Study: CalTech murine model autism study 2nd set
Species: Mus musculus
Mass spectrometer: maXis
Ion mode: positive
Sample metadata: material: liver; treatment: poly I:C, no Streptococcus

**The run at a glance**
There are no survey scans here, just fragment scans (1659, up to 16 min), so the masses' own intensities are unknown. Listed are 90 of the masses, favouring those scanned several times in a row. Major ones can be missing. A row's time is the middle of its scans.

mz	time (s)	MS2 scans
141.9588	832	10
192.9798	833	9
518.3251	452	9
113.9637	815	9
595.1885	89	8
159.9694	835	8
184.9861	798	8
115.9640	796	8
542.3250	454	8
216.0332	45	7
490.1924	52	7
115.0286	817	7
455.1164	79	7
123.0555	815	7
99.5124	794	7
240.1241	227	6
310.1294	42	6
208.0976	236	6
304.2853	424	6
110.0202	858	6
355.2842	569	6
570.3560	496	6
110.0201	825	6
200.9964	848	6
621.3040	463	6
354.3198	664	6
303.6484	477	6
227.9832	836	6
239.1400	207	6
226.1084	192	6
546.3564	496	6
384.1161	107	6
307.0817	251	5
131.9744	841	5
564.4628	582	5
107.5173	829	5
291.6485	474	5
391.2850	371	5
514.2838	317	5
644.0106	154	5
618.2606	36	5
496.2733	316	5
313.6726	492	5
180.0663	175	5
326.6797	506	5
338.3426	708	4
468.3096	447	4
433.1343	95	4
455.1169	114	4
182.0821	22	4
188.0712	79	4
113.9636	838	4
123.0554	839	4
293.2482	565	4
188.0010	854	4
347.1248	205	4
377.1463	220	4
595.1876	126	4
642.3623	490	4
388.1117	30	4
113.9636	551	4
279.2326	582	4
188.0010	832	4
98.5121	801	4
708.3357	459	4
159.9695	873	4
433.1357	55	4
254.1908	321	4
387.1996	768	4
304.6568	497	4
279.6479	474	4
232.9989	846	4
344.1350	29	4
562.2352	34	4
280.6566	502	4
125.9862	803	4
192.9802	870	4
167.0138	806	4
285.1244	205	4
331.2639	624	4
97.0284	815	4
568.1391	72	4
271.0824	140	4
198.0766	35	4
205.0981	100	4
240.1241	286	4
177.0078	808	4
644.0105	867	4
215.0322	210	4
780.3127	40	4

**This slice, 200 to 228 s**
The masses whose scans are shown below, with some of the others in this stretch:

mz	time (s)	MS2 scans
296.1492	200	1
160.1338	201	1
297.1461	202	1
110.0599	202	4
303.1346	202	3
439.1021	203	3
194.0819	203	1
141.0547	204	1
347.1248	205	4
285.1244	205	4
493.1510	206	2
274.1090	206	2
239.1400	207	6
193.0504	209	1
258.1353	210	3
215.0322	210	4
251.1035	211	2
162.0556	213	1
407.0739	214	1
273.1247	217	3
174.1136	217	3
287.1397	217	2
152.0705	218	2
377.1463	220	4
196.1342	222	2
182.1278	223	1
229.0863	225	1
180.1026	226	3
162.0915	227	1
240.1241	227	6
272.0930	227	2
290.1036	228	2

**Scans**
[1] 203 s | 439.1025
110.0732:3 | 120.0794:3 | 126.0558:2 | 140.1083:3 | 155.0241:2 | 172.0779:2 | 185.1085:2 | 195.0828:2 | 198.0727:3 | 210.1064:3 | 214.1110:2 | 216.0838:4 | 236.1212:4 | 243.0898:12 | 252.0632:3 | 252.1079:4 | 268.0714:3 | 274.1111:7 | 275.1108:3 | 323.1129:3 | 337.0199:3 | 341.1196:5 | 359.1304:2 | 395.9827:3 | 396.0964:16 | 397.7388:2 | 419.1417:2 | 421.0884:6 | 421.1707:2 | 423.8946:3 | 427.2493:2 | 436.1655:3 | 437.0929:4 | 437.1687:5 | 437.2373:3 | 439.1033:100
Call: Likely formula C17H19N4O8P ([M+H]+, ion C17H20N4O8P+).

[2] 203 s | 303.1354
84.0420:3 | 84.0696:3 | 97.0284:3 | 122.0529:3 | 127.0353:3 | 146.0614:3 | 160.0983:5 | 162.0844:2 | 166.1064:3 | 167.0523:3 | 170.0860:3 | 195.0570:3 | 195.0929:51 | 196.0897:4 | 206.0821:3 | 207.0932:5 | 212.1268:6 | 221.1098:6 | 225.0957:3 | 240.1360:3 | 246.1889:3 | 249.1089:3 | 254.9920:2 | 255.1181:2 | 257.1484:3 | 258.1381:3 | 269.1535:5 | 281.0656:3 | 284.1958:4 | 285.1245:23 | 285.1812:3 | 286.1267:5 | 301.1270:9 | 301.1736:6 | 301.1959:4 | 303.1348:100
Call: Ion formula probably C16H19N2O4+. (p = 0.57).
Peaks:
  97.0284: C5H5O2+
  146.0614: C9H8NO+ loss of C7H11NO3
  160.0983: C7H14NO3+ loss of C9H5NO
  195.0929: C13H11N2+ loss of C3H8O4
  206.0821: C11H12NO3+ loss of C5H7NO
  207.0932: C14H11N2+
  285.1245: C16H17N2O3+ loss of H2O
  303.1348: C16H19N2O4+ (precursor)
Ranked candidates for C16H18N2O4 [M+H]+:
  Aspergillspin B, OCC(O)C(O)CC(O)c1nccc2c1[nH]c1ccccc12, p=0.12
  Nc1ccccc1-c1c(CC(O)CO)ccc(C(=O)O)c1N, p=0.04
  not listed, p=0.84

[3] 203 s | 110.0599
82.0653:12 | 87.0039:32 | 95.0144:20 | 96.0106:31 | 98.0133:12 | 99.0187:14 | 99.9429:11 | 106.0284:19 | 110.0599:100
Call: Likely formula C6H7NO ([M+H]+, ion C6H8NO+). Some main peaks are unassigned, so the spectrum may be mixed.

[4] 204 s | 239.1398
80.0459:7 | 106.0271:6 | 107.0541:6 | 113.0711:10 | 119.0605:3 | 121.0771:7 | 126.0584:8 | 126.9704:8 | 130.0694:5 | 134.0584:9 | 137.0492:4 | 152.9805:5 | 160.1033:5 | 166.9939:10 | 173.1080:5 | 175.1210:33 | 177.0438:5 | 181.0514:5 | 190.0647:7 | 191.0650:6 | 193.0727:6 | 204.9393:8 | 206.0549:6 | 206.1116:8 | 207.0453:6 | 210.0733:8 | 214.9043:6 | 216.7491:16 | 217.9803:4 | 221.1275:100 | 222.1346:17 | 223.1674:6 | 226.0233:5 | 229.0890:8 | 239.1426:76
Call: Formula candidates: C12H19N2O3+, score 0.88. Top candidate: [M+H]+ of C12H18N2O3. Under C12H19N2O3+: peaks explained: 221.1275 C12H17N2O2+, 173.1080 C11H13N2+, 121.0771 C7H9N2+, 113.0711 C5H9N2O+. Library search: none.

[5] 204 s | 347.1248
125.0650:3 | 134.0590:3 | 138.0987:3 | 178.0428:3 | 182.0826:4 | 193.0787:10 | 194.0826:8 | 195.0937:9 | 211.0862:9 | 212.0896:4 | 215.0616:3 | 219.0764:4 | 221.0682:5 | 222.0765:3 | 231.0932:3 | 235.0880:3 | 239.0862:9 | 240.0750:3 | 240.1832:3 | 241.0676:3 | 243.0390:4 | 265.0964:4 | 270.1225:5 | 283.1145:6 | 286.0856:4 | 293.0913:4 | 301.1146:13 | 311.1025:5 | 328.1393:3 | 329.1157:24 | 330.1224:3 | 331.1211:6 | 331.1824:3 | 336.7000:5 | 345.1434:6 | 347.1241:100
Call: [M+H]+ of C17H18N2O6; best candidate, uncertain: Nifedipine, COC(=O)C1=C(C)NC(C)=C(C(=O)OC)C1c1ccccc1[N+](=O)[O-]. (p = 0.58). Likely class: Pyridines and derivatives.
Peaks:
  182.0826: C9H12NO3+ loss of C8H7NO3
  194.0826: C10H12NO3+ loss of C7H7NO3
  195.0937: C13H11N2+ loss of C4H8O6
  211.0862: C13H11N2O+ loss of C4H8O5
  219.0764: C11H11N2O3+ loss of C6H8O3
  222.0765: C11H12NO4+ loss of C6H7NO2
  231.0932: C16H11N2+
  235.0880: C15H11N2O+
  243.0390: C12H7N2O4+ loss of C5H12O2
  265.0964: C16H13N2O2+
  293.0913: C17H13N2O3+ loss of 3 H2O
  311.1025: C17H15N2O4+ loss of 2 H2O
  329.1157: C17H17N2O5+ loss of H2O
  347.1241: C17H19N2O6+ (precursor)
Ranked candidates for C17H18N2O6 [M+H]+:
  Nifedipine, COC(=O)C1=C(C)NC(C)=C(C(=O)OC)C1c1ccccc1[N+](=O)[O-], p=0.61
  not listed, p=0.39

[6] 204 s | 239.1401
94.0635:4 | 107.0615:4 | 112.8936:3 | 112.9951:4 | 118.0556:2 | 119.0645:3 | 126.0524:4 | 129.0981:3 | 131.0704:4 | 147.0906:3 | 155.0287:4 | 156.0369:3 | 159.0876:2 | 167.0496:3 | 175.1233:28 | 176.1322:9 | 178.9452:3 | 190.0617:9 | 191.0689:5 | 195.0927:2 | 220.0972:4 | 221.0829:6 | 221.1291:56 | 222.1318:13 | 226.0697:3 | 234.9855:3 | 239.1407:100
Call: Ion formula probably C12H19N2O3+. (p = 0.57).
Peaks:
  107.0615: C6H7N2+ loss of C6H12O3
  131.0704: C6H11O3+ loss of C6H8N2
  175.1233: C11H15N2+ loss of CH2O2 + H2O
  221.1291: C12H17N2O2+ loss of H2O
  239.1407: C12H19N2O3+ (precursor)

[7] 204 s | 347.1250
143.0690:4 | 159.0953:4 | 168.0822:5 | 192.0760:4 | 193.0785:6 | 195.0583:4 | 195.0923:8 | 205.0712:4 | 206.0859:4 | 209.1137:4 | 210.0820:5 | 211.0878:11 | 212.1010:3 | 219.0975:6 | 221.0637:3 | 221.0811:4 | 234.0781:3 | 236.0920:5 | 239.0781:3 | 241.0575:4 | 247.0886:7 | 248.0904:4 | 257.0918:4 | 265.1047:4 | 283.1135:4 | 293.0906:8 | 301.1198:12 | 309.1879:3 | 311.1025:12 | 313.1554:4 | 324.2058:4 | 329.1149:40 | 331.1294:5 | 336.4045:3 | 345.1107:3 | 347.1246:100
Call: Likely formula C17H18N2O6 ([M+H]+, ion C17H19N2O6+). (p = 0.81).
Peaks:
  168.0822: C12H10N+ loss of C5H9NO6
  195.0923: C13H11N2+ loss of C4H8O6
  205.0712: C8H13O6+ loss of C9H6N2
  211.0878: C13H11N2O+ loss of C4H8O5
  221.0811: C12H13O4+ loss of C5H6N2O2
  234.0781: C12H12NO4+ loss of C5H7NO2
  236.0920: C12H14NO4+ loss of C5H5NO2
  247.0886: C16H11N2O+
  248.0904: C13H14NO4+ loss of C4H5NO2
  257.0918: C14H13N2O3+ loss of C3H6O3
  301.1198: C16H17N2O4+ loss of CH2O2
  311.1025: C17H15N2O4+ loss of 2 H2O
  329.1149: C17H17N2O5+ loss of H2O
  347.1246: C17H19N2O6+ (precursor)

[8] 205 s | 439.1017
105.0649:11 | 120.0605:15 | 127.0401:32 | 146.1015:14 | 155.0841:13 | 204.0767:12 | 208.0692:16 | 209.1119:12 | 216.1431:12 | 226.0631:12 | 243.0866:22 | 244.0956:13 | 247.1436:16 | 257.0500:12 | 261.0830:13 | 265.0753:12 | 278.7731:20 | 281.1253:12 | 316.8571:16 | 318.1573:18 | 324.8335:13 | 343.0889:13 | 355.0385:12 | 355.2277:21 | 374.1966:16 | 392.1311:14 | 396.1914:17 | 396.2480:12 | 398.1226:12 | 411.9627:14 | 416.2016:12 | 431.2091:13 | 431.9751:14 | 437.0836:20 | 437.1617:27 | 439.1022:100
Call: Ion formula probably C17H20N4O8P+. A better scan would help confirm this.

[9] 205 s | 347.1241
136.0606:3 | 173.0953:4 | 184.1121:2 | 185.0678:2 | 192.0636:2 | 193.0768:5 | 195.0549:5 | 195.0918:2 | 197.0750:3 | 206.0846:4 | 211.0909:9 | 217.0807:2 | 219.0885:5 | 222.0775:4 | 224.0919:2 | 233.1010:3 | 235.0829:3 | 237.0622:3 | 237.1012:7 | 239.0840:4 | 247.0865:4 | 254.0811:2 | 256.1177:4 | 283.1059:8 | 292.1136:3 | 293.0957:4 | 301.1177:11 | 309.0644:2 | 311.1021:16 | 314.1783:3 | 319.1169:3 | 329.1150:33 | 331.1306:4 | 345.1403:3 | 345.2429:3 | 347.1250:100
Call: Likely formula C17H18N2O6 ([M+H]+, ion C17H19N2O6+). (p = 0.82).
Peaks:
  136.0606: C4H10NO4+
  173.0953: C12H13O+ loss of C5H6N2O5
  184.1121: C13H14N+ loss of C4H5NO6
  193.0768: C13H9N2+ loss of C4H10O6
  195.0549: C12H7N2O+ loss of C5H12O5
  195.0918: C13H11N2+ loss of C4H8O6
  217.0807: C8H13N2O5+ loss of C9H6O
  219.0885: C9H15O6+ loss of C8H4N2
  222.0775: C11H12NO4+ loss of C6H7NO2
  224.0919: C11H14NO4+ loss of C6H5NO2
  237.1012: C15H13N2O+ loss of C2H6O5
  239.0840: C14H11N2O2+ loss of C3H8O4
  247.0865: C16H11N2O+
  254.0811: C15H12NO3+ loss of C2H7NO3
  301.1177: C16H17N2O4+ loss of CH2O2
  311.1021: C17H15N2O4+ loss of 2 H2O
  329.1150: C17H17N2O5+ loss of H2O
  347.1250: C17H19N2O6+ (precursor)

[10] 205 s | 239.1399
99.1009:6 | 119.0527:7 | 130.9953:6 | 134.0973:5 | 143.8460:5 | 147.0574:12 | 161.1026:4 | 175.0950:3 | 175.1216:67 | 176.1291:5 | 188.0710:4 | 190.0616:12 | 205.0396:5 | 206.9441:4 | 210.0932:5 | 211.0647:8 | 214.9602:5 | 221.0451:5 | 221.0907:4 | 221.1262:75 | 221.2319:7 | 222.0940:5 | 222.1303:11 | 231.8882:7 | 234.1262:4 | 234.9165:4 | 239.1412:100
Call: Ion formula C12H19N2O3+; adduct and structure open. A better scan would help confirm this.

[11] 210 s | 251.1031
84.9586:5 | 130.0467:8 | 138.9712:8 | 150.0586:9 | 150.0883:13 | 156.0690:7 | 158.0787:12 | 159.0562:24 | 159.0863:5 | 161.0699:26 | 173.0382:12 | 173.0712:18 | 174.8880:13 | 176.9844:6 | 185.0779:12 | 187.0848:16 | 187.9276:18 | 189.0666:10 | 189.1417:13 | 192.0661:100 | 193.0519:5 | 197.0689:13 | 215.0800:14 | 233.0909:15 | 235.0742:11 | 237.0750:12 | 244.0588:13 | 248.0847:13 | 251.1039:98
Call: Likely formula C12H14N2O4 ([M+H]+, ion C12H15N2O4+). (p = 0.78).
Peaks:
  159.0562: C9H7N2O+ loss of C3H8O3
  173.0712: C10H9N2O+ loss of C2H6O3
  189.0666: C10H9N2O2+ loss of C2H6O2
  192.0661: C10H10NO3+ loss of C2H5NO
  233.0909: C12H13N2O3+ loss of H2O
  251.1039: C12H15N2O4+ (precursor)
Ranked candidates for C12H14N2O4 [M+H]+:
  2-(furan-2-yl)-5-(2S,3S,4-trihydroxybutyl)pyrazine, OCC(O)C(O)Cc1cnc(-c2ccco2)cn1, p=0.14
  2-(furan-2-yl)-6-(2S,3S,4-trihydroxybutyl)pyrazine, OCC(O)C(O)Cc1cncc(-c2ccco2)n1, p=0.13
  OCC(O)C(O)C(O)c1cnc2ccccc2n1, p=0.11
  not listed, p=0.62

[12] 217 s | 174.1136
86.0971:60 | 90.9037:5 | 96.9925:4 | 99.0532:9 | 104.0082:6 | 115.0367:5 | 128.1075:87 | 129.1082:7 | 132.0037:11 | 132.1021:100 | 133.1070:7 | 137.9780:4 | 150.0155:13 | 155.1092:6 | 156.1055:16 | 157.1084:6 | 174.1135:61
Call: Putatively N-acetyl-l-leucine (C8H15NO3, [M+H]+): C(C(C)C)C(NC(C)=O)C(=O)O Isomers are not excluded. Class: Organic acids and derivatives / Carboxylic acids and derivatives.
Peaks:
  86.0971: C5H12N+ loss of C3H4O3
  128.1075: C7H14NO+ loss of CH2O2
  132.1021: C6H14NO2+ loss of C2H2O
  174.1135: C8H16NO3+ (precursor)

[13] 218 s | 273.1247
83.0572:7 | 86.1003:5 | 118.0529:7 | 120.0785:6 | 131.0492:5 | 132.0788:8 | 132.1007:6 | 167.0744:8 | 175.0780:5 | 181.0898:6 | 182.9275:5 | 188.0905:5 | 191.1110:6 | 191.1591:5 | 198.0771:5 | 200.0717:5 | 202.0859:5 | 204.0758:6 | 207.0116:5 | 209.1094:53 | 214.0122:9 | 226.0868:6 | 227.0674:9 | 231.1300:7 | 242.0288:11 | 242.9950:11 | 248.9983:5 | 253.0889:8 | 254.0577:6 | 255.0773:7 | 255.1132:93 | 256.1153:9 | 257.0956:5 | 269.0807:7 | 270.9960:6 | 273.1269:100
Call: Losses from the precursor: H2O to 255.1132, CH2O2 + H2O to 209.1094. Formula candidates: C15H17N2O3+, score 0.52. Top candidate: [M+H]+ of C15H16N2O3. Under C15H17N2O3+: assigned ions: 255.1132 C15H15N2O2+, 226.0868 C14H12NO2+, 209.1094 C14H13N2+, 202.0859 C12H12NO2+, 200.0717 C12H10NO2+, 131.0492 C9H7O+. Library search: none.

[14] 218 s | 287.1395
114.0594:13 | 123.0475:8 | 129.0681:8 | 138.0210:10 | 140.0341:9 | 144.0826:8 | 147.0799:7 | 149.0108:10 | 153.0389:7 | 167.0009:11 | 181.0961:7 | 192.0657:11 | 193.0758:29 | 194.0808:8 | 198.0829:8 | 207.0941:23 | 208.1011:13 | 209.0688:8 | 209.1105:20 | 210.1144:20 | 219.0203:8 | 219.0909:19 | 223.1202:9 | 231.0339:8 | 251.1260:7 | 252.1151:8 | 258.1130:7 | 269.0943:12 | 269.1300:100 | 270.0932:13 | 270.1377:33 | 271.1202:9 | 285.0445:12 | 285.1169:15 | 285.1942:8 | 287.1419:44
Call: Likely formula C16H18N2O3 ([M+H]+, ion C16H19N2O3+). (p = 0.86).
Peaks:
  140.0341: C6H6NO3+ loss of C10H13N
  147.0799: C10H11O+ loss of C6H8N2O2
  192.0657: C10H10NO3+ loss of C6H9N
  193.0758: C13H9N2+
  210.1144: C11H16NO3+ loss of C5H3N
  219.0909: C15H11N2+
  258.1130: C15H16NO3+ loss of CH3N
  269.1300: C16H17N2O2+ loss of H2O
  287.1419: C16H19N2O3+ (precursor)
Ranked candidates for C16H18N2O3 [M+H]+:
  Pilosine, Cn1cncc1CC1COC(=O)C1C(O)c1ccccc1, p=0.47
  Epiisopiloturine, Cn1cnc(CC2COC(=O)C2C(O)c2ccccc2)c1, p=0.07
  not listed, p=0.46

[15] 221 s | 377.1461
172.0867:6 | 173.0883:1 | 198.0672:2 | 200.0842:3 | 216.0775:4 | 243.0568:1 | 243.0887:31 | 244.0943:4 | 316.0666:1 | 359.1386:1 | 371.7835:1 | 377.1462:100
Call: [M+H]+ of C17H20N4O6. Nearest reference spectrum Riboflavin, Cc1cc2nc3c(=O)[nH]c(=O)nc-3n(CC(O)C(O)C(O)CO)c2cc1C; the fit is partial, so an isomer is as likely.
Peaks:
  172.0867: C10H10N3+
  198.0672: C11H8N3O+ loss of C6H13NO5
  359.1386: C17H19N4O5+ loss of H2O
  377.1462: C17H21N4O6+ (precursor)

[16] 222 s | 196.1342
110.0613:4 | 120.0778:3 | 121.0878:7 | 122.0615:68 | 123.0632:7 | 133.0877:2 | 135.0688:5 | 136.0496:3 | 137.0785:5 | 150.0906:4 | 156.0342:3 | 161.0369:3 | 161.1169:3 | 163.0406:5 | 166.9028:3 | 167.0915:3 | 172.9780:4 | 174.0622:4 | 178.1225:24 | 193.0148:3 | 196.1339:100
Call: Ion formula C11H18NO2+; adduct and structure open. (p = 0.96).
Peaks:
  110.0613: C6H8NO+ loss of C5H10O
  122.0615: C7H8NO+ loss of C4H10O
  150.0906: C9H12NO+ loss of C2H6O
  178.1225: C11H16NO+ loss of H2O
  196.1339: C11H18NO2+ (precursor)

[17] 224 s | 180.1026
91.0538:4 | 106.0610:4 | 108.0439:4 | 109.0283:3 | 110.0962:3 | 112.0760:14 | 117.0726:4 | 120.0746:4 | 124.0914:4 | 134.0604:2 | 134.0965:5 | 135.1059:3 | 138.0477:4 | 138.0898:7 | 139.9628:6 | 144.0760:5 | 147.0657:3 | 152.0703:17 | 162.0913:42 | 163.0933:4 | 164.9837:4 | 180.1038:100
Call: Likely formula C10H13NO2 ([M+H]+, ion C10H14NO2+). (p = 0.98).
Peaks:
  91.0538: C7H7+ loss of C3H7NO2
  108.0439: C6H6NO+ loss of C4H8O
  109.0283: C6H5O2+ loss of C4H9N
  110.0962: C7H12N+ loss of C3H2O2
  112.0760: C6H10NO+ loss of C4H4O
  134.0604: C8H8NO+ loss of C2H6O
  134.0965: C9H12N+ loss of CH2O2
  152.0703: C8H10NO2+ loss of C2H4
  162.0913: C10H12NO+ loss of H2O
  180.1038: C10H14NO2+ (precursor)

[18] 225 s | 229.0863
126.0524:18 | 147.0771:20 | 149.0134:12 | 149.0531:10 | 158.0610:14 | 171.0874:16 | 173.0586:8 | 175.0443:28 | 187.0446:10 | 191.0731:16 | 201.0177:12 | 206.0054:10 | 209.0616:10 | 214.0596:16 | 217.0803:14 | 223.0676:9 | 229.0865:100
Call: Likely formula C14H12O3 ([M+H]+, ion C14H13O3+). Some main peaks are unassigned, so the spectrum may be mixed.

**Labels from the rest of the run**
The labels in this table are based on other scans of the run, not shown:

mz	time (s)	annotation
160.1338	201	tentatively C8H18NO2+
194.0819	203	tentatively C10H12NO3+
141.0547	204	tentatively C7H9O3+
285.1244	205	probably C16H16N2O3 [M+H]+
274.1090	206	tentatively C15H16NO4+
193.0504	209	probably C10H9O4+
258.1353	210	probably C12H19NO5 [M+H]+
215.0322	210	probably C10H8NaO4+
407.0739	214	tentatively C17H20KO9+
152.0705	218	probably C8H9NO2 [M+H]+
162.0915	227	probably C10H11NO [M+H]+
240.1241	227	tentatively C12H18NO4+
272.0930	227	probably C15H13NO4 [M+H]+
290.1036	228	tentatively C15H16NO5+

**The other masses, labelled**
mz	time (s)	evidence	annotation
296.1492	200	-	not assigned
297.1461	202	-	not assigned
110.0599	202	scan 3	probably C6H7NO [M+H]+ (the spectrum may be mixed)
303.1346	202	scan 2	tentatively C16H19N2O4+
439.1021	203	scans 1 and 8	probably C17H19N4O8P [M+H]+
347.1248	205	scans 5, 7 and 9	tentatively Nifedipine, C17H18N2O6 [M+H]+
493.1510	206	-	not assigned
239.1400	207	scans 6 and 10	tentatively C12H19N2O3+
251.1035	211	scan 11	probably C12H14N2O4 [M+H]+
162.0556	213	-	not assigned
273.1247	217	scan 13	not assigned
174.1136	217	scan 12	putatively N-acetyl-l-leucine or an isomer, C8H15NO3 [M+H]+
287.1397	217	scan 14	probably C16H18N2O3 [M+H]+
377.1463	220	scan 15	tentatively Riboflavin or an isomer, C17H20N4O6 [M+H]+
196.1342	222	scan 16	C11H18NO2+
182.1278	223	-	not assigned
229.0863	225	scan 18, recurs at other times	probably C14H12O3 [M+H]+ (the spectrum may be mixed) (perhaps background, or a peak's tail)
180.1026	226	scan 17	probably C10H13NO2 [M+H]+